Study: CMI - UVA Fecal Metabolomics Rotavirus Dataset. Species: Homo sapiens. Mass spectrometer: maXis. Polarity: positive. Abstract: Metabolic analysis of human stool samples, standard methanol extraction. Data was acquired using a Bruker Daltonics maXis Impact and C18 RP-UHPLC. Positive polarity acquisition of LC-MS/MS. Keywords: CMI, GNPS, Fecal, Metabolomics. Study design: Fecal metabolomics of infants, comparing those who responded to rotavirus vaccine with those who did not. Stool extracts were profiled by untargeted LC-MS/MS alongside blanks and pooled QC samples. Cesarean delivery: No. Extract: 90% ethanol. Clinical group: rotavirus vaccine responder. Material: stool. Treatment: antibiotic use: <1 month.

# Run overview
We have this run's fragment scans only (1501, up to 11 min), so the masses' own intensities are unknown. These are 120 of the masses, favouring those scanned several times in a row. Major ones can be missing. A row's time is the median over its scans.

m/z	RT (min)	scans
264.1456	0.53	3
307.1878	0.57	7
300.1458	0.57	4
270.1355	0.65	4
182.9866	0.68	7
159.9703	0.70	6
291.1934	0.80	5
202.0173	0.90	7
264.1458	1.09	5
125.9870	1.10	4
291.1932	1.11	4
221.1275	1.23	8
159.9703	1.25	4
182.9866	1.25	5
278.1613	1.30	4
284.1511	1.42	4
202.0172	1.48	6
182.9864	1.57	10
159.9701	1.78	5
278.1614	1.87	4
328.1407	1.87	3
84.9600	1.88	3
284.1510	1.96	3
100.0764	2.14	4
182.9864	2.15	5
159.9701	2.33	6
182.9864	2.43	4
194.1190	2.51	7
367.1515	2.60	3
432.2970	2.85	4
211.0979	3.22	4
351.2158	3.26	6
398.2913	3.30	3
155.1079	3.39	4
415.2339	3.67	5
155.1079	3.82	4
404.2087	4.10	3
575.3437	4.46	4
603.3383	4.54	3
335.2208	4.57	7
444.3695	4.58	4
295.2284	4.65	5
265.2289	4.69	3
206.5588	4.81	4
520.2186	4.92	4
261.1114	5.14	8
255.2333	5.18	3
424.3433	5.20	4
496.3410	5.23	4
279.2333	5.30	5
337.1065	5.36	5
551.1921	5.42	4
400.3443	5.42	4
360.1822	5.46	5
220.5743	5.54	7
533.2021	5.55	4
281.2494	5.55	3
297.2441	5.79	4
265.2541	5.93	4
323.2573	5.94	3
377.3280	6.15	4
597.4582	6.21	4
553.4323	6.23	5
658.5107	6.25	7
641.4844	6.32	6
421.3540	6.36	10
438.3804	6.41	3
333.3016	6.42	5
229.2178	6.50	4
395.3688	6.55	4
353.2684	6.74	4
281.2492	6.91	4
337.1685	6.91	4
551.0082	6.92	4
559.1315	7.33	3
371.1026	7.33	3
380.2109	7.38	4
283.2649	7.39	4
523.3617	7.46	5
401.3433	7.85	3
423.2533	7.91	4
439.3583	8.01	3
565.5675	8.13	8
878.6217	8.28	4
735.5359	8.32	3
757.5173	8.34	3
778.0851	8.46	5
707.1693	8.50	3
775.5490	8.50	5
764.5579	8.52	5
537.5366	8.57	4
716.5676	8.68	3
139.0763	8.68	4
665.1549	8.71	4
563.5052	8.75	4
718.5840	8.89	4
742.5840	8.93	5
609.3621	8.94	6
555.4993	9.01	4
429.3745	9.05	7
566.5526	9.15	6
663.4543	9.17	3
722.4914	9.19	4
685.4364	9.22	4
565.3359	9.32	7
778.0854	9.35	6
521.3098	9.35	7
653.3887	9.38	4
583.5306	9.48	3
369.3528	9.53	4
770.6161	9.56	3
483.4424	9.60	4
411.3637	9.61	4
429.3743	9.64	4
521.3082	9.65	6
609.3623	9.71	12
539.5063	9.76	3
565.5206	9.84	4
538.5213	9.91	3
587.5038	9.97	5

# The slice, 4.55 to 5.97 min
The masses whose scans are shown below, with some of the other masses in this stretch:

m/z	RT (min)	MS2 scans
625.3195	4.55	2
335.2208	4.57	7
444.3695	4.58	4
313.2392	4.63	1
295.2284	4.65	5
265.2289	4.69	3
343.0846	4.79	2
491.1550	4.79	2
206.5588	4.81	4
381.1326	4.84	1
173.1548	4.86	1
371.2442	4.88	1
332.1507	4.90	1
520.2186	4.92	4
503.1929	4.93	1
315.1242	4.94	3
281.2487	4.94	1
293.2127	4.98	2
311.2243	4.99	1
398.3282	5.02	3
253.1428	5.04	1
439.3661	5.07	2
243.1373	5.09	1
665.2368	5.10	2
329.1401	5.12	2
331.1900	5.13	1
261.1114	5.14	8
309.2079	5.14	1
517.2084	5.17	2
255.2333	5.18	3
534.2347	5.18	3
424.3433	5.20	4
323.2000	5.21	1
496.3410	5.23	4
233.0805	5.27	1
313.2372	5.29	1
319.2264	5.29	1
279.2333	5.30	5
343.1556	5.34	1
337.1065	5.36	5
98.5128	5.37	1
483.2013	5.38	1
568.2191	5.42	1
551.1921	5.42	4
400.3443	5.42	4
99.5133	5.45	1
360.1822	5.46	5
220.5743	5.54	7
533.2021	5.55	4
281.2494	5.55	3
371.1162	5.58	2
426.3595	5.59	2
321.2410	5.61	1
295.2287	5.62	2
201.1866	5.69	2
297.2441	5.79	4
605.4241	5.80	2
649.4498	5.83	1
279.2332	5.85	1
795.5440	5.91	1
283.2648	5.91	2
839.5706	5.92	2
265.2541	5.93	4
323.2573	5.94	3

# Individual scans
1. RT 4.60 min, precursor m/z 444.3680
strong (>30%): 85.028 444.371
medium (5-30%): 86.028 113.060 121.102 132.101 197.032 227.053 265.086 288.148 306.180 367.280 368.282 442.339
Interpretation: The ion is C25H50NO5+. A better scan would help confirm this. Much of the strong signal is not assigned to this ion.

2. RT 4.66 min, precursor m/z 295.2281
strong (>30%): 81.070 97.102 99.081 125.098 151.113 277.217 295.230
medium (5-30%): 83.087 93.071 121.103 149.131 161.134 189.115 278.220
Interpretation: The ion is C18H31O3+.
Peaks:
81.070 = C6H9+
93.071 = C7H9+
97.102 = C7H13+
99.081 = C6H11O+
121.103 = C9H13+
125.098 = C8H13O+
151.113 = C10H15O+
161.134 = C12H17+
277.217 = C18H29O2+
295.230 = precursor

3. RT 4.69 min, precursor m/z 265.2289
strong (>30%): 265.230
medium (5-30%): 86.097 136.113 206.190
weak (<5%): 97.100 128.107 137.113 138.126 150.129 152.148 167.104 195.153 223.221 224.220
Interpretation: Low-mass fragments fit 150.129 C10H16N+, 136.113 C9H14N+, 86.097 C5H12N+. No formula scored well. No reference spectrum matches.

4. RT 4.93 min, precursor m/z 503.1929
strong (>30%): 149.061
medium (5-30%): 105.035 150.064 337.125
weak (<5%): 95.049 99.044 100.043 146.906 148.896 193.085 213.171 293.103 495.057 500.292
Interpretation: Ion C26H31O10+, likely [M+H]+ of C26H30O10; structure open.
Peaks:
99.044 = C5H7O2+
105.035 = C7H5O+
149.061 = C9H9O2+
337.125 = C24H17O2+
Chance of each structure for C26H30O10 [M+H]+:
O=C(CCC(=O)OCCOCCOC(=O)c1ccccc1)OCCOCCOC(=O)c1ccccc1 (in silico) (0.22)
something else (0.78)

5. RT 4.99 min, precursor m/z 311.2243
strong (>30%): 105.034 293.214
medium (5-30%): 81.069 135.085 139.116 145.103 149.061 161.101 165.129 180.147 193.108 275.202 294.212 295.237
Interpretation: Ion C18H31O4+, likely [M+H]+ of C18H30O4; structure open. A better scan would help confirm this.
Peaks:
105.034 = C7H5O+
149.061 = C9H9O2+
165.129 = C11H17O+
275.202 = C18H27O2+
293.214 = C18H29O3+

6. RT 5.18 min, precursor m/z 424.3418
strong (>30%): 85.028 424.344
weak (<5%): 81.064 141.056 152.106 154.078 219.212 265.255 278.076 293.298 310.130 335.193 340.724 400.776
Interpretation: The ion is C25H46NO4+. A better scan would help confirm this.
Peaks:
85.028 = C4H5O2+
141.056 = C7H9O3+
219.212 = C16H27+
265.255 = C18H33O+
424.344 = precursor

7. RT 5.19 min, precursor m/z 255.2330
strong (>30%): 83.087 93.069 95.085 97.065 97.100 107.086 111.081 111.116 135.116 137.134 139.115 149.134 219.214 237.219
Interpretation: The ion is C16H31O2+.

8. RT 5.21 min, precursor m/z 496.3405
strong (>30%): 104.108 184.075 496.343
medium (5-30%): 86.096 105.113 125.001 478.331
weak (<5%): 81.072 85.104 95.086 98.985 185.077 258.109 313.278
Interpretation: [M+H]+ of LPC 16:0, C24H50NO7P (rule-based lipid annotation). The spectrum gives chain length, not branching or attachment site.
Peaks:
86.096 = C5H12N+
98.985 = H4O4P+
104.108 = C5H14NO+
125.001 = C2H6O4P+
184.075 = C5H15NO4P+
478.331 = C24H49NO6P+
496.343 = precursor

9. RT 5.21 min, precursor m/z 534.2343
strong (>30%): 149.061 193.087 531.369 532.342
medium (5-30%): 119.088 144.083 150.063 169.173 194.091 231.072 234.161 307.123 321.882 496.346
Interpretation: Ion formula probably C27H36NO10+. A better scan would help confirm this. Much of the strong signal is not assigned to this ion.

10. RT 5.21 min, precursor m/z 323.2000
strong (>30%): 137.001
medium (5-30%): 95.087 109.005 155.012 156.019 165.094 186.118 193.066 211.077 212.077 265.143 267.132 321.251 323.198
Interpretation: Low-mass fragments fit 95.087 C7H11+. Ranked ion formulas (unconfirmed): C15H32O5P+ 0.34. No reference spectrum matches.

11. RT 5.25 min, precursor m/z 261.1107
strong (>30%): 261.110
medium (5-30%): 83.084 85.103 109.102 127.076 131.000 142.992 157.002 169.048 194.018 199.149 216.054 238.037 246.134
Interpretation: Ion formula probably C13H18NaO4+. A better scan would help confirm this.

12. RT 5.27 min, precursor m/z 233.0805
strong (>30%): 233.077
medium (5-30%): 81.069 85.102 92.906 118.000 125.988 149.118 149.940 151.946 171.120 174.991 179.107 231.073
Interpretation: Low-mass fragments fit 149.118 C7H17O3+. No formula scored well. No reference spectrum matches.

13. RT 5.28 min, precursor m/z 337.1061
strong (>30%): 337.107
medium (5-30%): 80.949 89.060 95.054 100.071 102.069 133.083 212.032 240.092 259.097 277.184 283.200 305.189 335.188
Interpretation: The ion is C18H18NaO5+. This ion alone may not settle the call.

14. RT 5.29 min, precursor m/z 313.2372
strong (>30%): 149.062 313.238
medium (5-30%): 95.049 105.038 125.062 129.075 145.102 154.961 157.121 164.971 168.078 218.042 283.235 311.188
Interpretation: Ion formula probably C18H33O4+. This spectrum alone may not be enough to confirm it.

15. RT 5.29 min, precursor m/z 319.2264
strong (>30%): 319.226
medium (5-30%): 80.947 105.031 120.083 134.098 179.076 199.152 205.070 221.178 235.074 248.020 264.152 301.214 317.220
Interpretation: Ion formula probably C18H32NaO3+. This ion alone may not settle the call. Much of the strong signal is not assigned to this ion.

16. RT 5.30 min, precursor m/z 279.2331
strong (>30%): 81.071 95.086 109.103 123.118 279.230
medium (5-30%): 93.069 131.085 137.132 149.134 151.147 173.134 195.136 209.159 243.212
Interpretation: Mass differences fit 2 H2O to 243.212. Ranked ion formulas (unconfirmed): C18H31O2+ 0.92. Under C18H31O2+: fragment formulas: 243.212 C18H27+, 149.134 C11H17+, 123.118 C9H15+, 109.103 C8H13+, 95.086 C7H11+, 81.071 C6H9+. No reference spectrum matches.

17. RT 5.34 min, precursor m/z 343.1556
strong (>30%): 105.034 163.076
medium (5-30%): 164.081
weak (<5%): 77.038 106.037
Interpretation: Likely Di(propylene glycol) dibenzoate, CC(COCC(C)OC(=O)c1ccccc1)OC(=O)c1ccccc1 or a close isomer (C20H22O5, [M+H]+). Class: Benzene and substituted derivatives.
Peaks:
105.034 = C7H5O+
163.076 = C10H11O2+
Chance of each structure for C20H22O5 [M+H]+:
Di(propylene glycol) dibenzoate, CC(COCC(C)OC(=O)c1ccccc1)OC(=O)c1ccccc1 (0.31)
2-(2-benzoyloxypropoxy)propyl benzoate, CC(COC(=O)c1ccccc1)OCC(C)OC(=O)c1ccccc1 (0.11)
3-(3-benzoyloxypropoxy)propyl benzoate, O=C(OCCCOCCCOC(=O)c1ccccc1)c1ccccc1 (0.10)
2-(1-benzoyloxypropan-2-yloxy)propyl benzoate, CC(COC(=O)c1ccccc1)OC(C)COC(=O)c1ccccc1 (0.09)
something else (0.39)

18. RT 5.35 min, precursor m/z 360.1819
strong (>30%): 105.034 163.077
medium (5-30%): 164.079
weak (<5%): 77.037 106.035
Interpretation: Likely Di(propylene glycol) dibenzoate, CC(COCC(C)OC(=O)c1ccccc1)OC(=O)c1ccccc1 or a close isomer (C20H22O5, [M+NH4]+).
Peaks:
105.034 = C7H5O+
163.077 = C10H11O2+
Chance of each structure for C20H22O5 [M+NH4]+:
Di(propylene glycol) dibenzoate, CC(COCC(C)OC(=O)c1ccccc1)OC(=O)c1ccccc1 (0.31)
2-(2-benzoyloxypropoxy)propyl benzoate, CC(COC(=O)c1ccccc1)OCC(C)OC(=O)c1ccccc1 (0.14)
2-(1-benzoyloxypropan-2-yloxy)propyl benzoate, CC(COC(=O)c1ccccc1)OC(C)COC(=O)c1ccccc1 (0.06)
3-(3-benzoyloxypropoxy)propyl benzoate, O=C(OCCCOCCCOC(=O)c1ccccc1)c1ccccc1 (0.04)
something else (0.45)

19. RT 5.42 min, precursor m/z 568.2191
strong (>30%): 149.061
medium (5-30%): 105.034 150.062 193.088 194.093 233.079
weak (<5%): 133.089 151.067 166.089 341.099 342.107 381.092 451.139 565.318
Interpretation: Ion C30H34NO10+, likely [M+NH4]+ of C30H30O10; structure open. A better scan would help confirm this.
Peaks:
105.034 = C7H5O+
149.061 = C9H9O2+
193.088 = C11H13O3+
Chance of each structure for C30H30O10 [M+NH4]+:
O=C(OCCOCCOC(=O)c1ccccc1C(=O)OCCOCCOC(=O)c1ccccc1)c1ccccc1 (in silico) (0.15)
something else (0.85)

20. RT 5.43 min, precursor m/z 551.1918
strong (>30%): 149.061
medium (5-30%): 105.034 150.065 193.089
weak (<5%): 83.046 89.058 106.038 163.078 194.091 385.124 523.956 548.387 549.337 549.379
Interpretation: Appears at about the same time as scan 19, and together they fit one molecule, C30H30O10, as [M+NH4]+ there and [M+H]+ here. So this ion is probably C30H31O10+.
Peaks:
105.034 = C7H5O+
149.061 = C9H9O2+

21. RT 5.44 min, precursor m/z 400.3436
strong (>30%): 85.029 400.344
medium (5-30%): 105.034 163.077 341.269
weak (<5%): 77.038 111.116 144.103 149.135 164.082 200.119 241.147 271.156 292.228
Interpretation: Level 3: CAR 16:0 | C23H45NO4 | [M+H]+. Branching and the place of the chain on the backbone are not determined.
Peaks:
85.029 = C4H5O2+
105.034 = C7H5O+
144.103 = C7H14NO2+
163.077 = C10H11O2+
341.269 = C20H37O4+
400.344 = precursor

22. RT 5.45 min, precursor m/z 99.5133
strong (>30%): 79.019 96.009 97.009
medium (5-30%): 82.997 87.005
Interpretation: No formula scored well. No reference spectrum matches.

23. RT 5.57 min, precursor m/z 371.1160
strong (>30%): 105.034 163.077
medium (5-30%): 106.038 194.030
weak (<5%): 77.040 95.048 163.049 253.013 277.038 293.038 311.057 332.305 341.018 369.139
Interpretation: Ion formula probably C20H19O7+. A better scan would help confirm this.
Peaks:
105.034 = C7H5O+

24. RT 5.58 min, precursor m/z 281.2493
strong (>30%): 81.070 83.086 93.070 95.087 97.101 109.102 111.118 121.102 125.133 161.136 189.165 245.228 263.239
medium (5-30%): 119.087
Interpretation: Ion C18H33O2+, likely [M+H]+ of C18H32O2; structure open.
Peaks:
81.070 = C6H9+
83.086 = C6H11+
93.070 = C7H9+
95.087 = C7H11+
97.101 = C7H13+
109.102 = C8H13+
111.118 = C8H15+
119.087 = C9H11+
121.102 = C9H13+
125.133 = C9H17+
245.228 = C18H29+
263.239 = C18H31O+

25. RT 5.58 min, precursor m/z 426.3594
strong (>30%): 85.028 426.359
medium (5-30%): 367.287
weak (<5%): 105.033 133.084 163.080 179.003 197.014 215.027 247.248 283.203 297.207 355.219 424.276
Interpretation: The ion is C25H48NO4+. Class: Fatty Acyls.
Peaks:
85.028 = C4H5O2+
367.287 = C22H39O4+
426.359 = precursor

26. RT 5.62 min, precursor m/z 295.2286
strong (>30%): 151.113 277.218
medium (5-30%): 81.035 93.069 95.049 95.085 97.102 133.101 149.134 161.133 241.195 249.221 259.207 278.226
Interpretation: The ion is C18H31O3+.
Peaks:
81.035 = C5H5O+
95.049 = C6H7O+
95.085 = C7H11+
97.102 = C7H13+
133.101 = C10H13+
149.134 = C11H17+
151.113 = C10H15O+
161.133 = C12H17+
241.195 = C18H25+
259.207 = C18H27O+
277.218 = C18H29O2+
278.226 = C18H30O2+•

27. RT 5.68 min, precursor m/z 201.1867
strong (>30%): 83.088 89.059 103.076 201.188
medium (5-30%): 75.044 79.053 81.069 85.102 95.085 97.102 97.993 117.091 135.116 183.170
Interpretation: Low-mass fragments fit 97.102 C7H13+, 85.102 C6H13+. No formula scored well. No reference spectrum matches.

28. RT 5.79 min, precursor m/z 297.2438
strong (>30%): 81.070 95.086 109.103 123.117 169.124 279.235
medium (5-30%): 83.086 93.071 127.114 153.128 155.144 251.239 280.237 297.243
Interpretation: The ion is C18H33O3+.
Peaks:
81.070 = C6H9+
83.086 = C6H11+
93.071 = C7H9+
95.086 = C7H11+
109.103 = C8H13+
123.117 = C9H15+
153.128 = C10H17O+
155.144 = C10H19O+
251.239 = C17H31O+
297.243 = precursor

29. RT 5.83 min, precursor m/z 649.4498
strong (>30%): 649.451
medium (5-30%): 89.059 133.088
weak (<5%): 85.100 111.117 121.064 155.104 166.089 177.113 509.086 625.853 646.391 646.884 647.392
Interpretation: Ion formula probably C32H66NaO11+. This ion alone may not settle the call.

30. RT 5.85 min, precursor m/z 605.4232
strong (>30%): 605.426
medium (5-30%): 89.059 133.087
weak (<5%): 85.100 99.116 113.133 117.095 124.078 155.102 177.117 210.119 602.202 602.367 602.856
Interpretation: Ion formula probably C30H62NaO10+. A better scan would help confirm this.

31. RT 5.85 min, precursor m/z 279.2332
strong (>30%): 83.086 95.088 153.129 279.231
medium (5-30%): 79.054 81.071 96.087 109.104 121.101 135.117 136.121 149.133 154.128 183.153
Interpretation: The ion is C18H31O2+. Much of the strong signal is not assigned to this ion.

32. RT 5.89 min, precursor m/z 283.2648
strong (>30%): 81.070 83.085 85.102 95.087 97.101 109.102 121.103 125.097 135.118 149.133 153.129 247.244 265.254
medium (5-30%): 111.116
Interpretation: The ion is C18H35O2+.
Peaks:
81.070 = C6H9+
83.085 = C6H11+
85.102 = C6H13+
95.087 = C7H11+
97.101 = C7H13+
109.102 = C8H13+
121.103 = C9H13+
125.097 = C8H13O+
135.118 = C10H15+
149.133 = C11H17+
153.129 = C10H17O+
247.244 = C18H31+
265.254 = C18H33O+

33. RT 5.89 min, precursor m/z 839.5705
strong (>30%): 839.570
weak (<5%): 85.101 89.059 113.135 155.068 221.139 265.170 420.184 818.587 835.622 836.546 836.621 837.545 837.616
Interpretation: Ion formula probably C41H84NaO15+. This ion alone may not settle the call.

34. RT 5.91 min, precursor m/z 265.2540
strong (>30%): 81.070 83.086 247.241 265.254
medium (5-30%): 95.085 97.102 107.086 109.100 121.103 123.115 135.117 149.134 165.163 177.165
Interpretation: The ion is C18H33O+.
Peaks:
81.070 = C6H9+
83.086 = C6H11+
97.102 = C7H13+
107.086 = C8H11+
121.103 = C9H13+
135.117 = C10H15+
149.134 = C11H17+
177.165 = C13H21+
265.254 = precursor

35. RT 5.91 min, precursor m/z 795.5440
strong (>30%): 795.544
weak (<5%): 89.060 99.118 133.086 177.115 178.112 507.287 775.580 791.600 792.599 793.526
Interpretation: Ion formula probably C39H80NaO14+. This ion alone may not settle the call.

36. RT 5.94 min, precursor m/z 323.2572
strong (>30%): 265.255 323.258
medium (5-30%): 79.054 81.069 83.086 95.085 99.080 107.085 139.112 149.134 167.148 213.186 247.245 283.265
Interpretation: Ion formula probably C18H36NaO3+.
Peaks:
83.086 = C6H11+
95.085 = C7H11+
107.085 = C8H11+
139.112 = C9H15O+
213.186 = C13H25O2+
265.255 = C18H33O+
283.265 = C18H35O2+
323.258 = precursor

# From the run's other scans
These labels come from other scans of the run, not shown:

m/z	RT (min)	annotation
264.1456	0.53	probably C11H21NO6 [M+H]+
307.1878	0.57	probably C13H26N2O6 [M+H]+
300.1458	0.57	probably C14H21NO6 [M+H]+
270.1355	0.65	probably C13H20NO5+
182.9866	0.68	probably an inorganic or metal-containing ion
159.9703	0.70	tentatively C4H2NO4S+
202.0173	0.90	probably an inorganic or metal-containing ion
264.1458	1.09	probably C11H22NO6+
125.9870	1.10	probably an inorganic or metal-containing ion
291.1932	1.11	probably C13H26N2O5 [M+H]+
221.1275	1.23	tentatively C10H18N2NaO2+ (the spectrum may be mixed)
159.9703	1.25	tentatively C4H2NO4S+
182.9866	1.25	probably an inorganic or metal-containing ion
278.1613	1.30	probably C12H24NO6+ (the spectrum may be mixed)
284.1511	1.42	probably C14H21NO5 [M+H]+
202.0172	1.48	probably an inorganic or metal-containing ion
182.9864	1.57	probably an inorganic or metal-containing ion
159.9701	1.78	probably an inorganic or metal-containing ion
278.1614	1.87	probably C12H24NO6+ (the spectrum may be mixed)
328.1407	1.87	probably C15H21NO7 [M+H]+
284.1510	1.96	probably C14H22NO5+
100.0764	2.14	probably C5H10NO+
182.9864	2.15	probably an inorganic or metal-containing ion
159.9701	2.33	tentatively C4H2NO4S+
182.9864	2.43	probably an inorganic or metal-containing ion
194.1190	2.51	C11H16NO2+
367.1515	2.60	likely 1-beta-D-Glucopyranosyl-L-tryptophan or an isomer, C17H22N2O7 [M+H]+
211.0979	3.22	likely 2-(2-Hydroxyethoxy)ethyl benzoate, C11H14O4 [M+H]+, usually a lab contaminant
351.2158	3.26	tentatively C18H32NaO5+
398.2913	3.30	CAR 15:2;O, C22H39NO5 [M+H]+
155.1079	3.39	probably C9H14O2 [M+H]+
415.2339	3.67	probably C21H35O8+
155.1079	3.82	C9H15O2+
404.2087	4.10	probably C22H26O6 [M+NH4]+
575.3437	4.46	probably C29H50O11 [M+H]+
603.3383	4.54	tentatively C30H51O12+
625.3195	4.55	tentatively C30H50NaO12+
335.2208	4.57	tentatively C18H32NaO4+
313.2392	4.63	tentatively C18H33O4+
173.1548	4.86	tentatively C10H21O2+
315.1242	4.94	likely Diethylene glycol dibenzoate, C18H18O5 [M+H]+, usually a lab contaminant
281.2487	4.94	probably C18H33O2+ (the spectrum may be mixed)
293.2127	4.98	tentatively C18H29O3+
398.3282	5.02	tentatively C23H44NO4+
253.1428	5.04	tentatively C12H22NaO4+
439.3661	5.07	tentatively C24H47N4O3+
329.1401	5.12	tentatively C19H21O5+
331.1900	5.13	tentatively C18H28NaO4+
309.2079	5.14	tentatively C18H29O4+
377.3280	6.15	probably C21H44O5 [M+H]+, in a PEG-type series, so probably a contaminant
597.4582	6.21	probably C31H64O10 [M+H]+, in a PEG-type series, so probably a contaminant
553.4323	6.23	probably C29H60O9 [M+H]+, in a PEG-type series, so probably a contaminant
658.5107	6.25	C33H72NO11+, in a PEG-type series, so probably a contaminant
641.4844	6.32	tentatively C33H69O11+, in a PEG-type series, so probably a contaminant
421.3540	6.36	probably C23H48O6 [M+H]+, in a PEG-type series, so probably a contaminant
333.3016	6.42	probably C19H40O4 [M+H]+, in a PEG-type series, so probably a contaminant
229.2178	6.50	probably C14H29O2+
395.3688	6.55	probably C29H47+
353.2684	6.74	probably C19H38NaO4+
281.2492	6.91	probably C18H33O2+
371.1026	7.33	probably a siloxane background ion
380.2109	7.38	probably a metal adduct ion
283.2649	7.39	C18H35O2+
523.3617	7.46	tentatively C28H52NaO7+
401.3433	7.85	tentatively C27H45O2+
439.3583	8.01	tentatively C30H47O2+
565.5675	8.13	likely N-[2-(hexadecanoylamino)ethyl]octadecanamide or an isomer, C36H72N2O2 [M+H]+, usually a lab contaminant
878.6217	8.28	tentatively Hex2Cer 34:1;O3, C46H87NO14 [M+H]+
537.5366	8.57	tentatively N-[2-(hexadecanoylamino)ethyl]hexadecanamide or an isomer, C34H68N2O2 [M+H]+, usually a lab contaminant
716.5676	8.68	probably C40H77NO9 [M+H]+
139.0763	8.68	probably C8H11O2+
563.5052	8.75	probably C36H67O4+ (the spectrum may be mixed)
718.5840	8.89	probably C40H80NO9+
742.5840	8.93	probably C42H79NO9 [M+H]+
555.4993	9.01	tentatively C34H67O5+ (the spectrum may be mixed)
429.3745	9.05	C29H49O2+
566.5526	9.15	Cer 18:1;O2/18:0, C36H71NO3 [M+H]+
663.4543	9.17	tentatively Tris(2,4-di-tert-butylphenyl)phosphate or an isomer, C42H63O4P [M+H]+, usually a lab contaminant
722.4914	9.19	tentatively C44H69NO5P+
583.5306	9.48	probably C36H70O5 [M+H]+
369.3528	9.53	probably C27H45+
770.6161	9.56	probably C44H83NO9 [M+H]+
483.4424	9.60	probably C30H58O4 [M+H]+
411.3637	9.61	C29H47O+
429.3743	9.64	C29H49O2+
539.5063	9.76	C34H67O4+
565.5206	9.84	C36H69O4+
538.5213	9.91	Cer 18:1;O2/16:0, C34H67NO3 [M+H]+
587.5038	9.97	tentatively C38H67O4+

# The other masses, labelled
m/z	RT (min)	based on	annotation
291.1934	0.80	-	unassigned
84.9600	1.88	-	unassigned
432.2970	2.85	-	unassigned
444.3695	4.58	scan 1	probably C25H50NO5+ (the spectrum may be mixed)
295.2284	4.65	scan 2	C18H31O3+
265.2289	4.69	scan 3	unassigned
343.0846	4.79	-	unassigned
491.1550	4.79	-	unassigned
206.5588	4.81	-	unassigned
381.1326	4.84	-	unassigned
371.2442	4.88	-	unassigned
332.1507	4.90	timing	probably [M+NH4]+ of the molecule that gives 315.1242 (likely Diethylene glycol dibenzoate), usually a lab contaminant
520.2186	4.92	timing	probably [M+NH4]+ of the molecule that gives 503.1929 (C26H30O10)
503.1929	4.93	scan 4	probably C26H30O10 [M+H]+
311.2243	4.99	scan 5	probably C18H30O4 [M+H]+
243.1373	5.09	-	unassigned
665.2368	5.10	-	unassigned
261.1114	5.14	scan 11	tentatively C13H18NaO4+
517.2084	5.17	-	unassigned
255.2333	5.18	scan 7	probably C16H31O2+
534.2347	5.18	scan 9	tentatively C27H36NO10+ (the spectrum may be mixed)
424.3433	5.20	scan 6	probably C25H46NO4+
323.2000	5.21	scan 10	unassigned
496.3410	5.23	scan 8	LPC 16:0, C24H50NO7P [M+H]+
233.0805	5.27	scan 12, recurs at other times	unassigned (perhaps background, or a peak's tail)
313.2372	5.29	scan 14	tentatively C18H33O4+
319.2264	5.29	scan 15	tentatively C18H32NaO3+ (the spectrum may be mixed)
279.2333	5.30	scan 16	unassigned
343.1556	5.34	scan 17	likely Di(propylene glycol) dibenzoate or an isomer, C20H22O5 [M+H]+, usually a lab contaminant
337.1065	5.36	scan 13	probably C18H18NaO5+
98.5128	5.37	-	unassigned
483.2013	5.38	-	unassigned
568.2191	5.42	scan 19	probably C30H30O10 [M+NH4]+
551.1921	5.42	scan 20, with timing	probably [M+H]+ of the molecule that gives 568.2191 (C30H30O10)
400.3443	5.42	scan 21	CAR 16:0, C23H45NO4 [M+H]+
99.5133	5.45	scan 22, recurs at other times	unassigned (perhaps background, or a peak's tail)
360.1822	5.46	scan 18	likely Di(propylene glycol) dibenzoate or an isomer, C20H22O5 [M+NH4]+, usually a lab contaminant
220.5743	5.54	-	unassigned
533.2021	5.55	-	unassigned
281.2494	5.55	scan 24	probably C18H32O2 [M+H]+
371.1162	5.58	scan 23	tentatively C20H19O7+
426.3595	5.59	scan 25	C25H48NO4+
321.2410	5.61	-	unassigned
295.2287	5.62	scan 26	C18H31O3+
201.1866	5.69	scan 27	unassigned
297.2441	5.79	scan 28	C18H33O3+
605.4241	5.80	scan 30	tentatively C30H62NaO10+
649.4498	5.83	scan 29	tentatively C32H66NaO11+
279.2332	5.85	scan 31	probably C18H31O2+ (the spectrum may be mixed)
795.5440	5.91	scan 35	tentatively C39H80NaO14+
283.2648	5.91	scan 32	C18H35O2+
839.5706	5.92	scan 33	tentatively C41H84NaO15+
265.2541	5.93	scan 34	C18H33O+
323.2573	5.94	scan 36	tentatively C18H36NaO3+
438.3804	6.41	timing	probably [M+NH4]+ of the molecule that gives 421.3540 (C23H48O6), in a PEG-type series, so probably a contaminant
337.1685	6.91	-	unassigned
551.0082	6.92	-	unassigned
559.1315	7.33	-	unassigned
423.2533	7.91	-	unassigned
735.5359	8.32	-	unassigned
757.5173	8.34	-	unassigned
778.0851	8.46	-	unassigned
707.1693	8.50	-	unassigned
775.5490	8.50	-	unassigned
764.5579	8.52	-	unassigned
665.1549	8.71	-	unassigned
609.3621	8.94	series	probably an ethoxylated polymer, in a series with steps of C2H4O
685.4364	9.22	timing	probably [M+Na]+ of the molecule that gives 663.4543 (tentatively Tris(2,4-di-tert-butylphenyl)phosphate or an isomer), usually a lab contaminant
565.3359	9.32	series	probably an ethoxylated polymer, in a series with steps of C2H4O
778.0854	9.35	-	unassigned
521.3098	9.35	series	probably an ethoxylated polymer, in a series with steps of C2H4O
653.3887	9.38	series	probably an ethoxylated polymer, in a series with steps of C2H4O
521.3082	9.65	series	probably an ethoxylated polymer, in a series with steps of C2H4O
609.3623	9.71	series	probably an ethoxylated polymer, in a series with steps of C2H4O

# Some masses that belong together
- At 4.93 min, 2 masses probably come from one molecule, C26H30O10: 503.1929 [M+H]+ and 520.2186 [M+NH4]+.
- At 4.94 min, 2 masses probably come from one molecule, likely Diethylene glycol dibenzoate (C18H18O5), usually a lab contaminant: 315.1242 [M+H]+ and 332.1507 [M+NH4]+.
- At 5.42 min, 2 masses probably come from one molecule, C30H30O10: 568.2191 [M+NH4]+ and 551.1921 [M+H]+.
- At 6.36 min, 2 masses probably come from one molecule, C23H48O6, in a PEG-type series, so probably a contaminant: 421.3540 [M+H]+ and 438.3804 [M+NH4]+.
- At 9.17 min, 2 masses probably come from one molecule, tentatively Tris(2,4-di-tert-butylphenyl)phosphate or an isomer (C42H63O4P), usually a lab contaminant: 663.4543 [M+H]+ and 685.4364 [M+Na]+.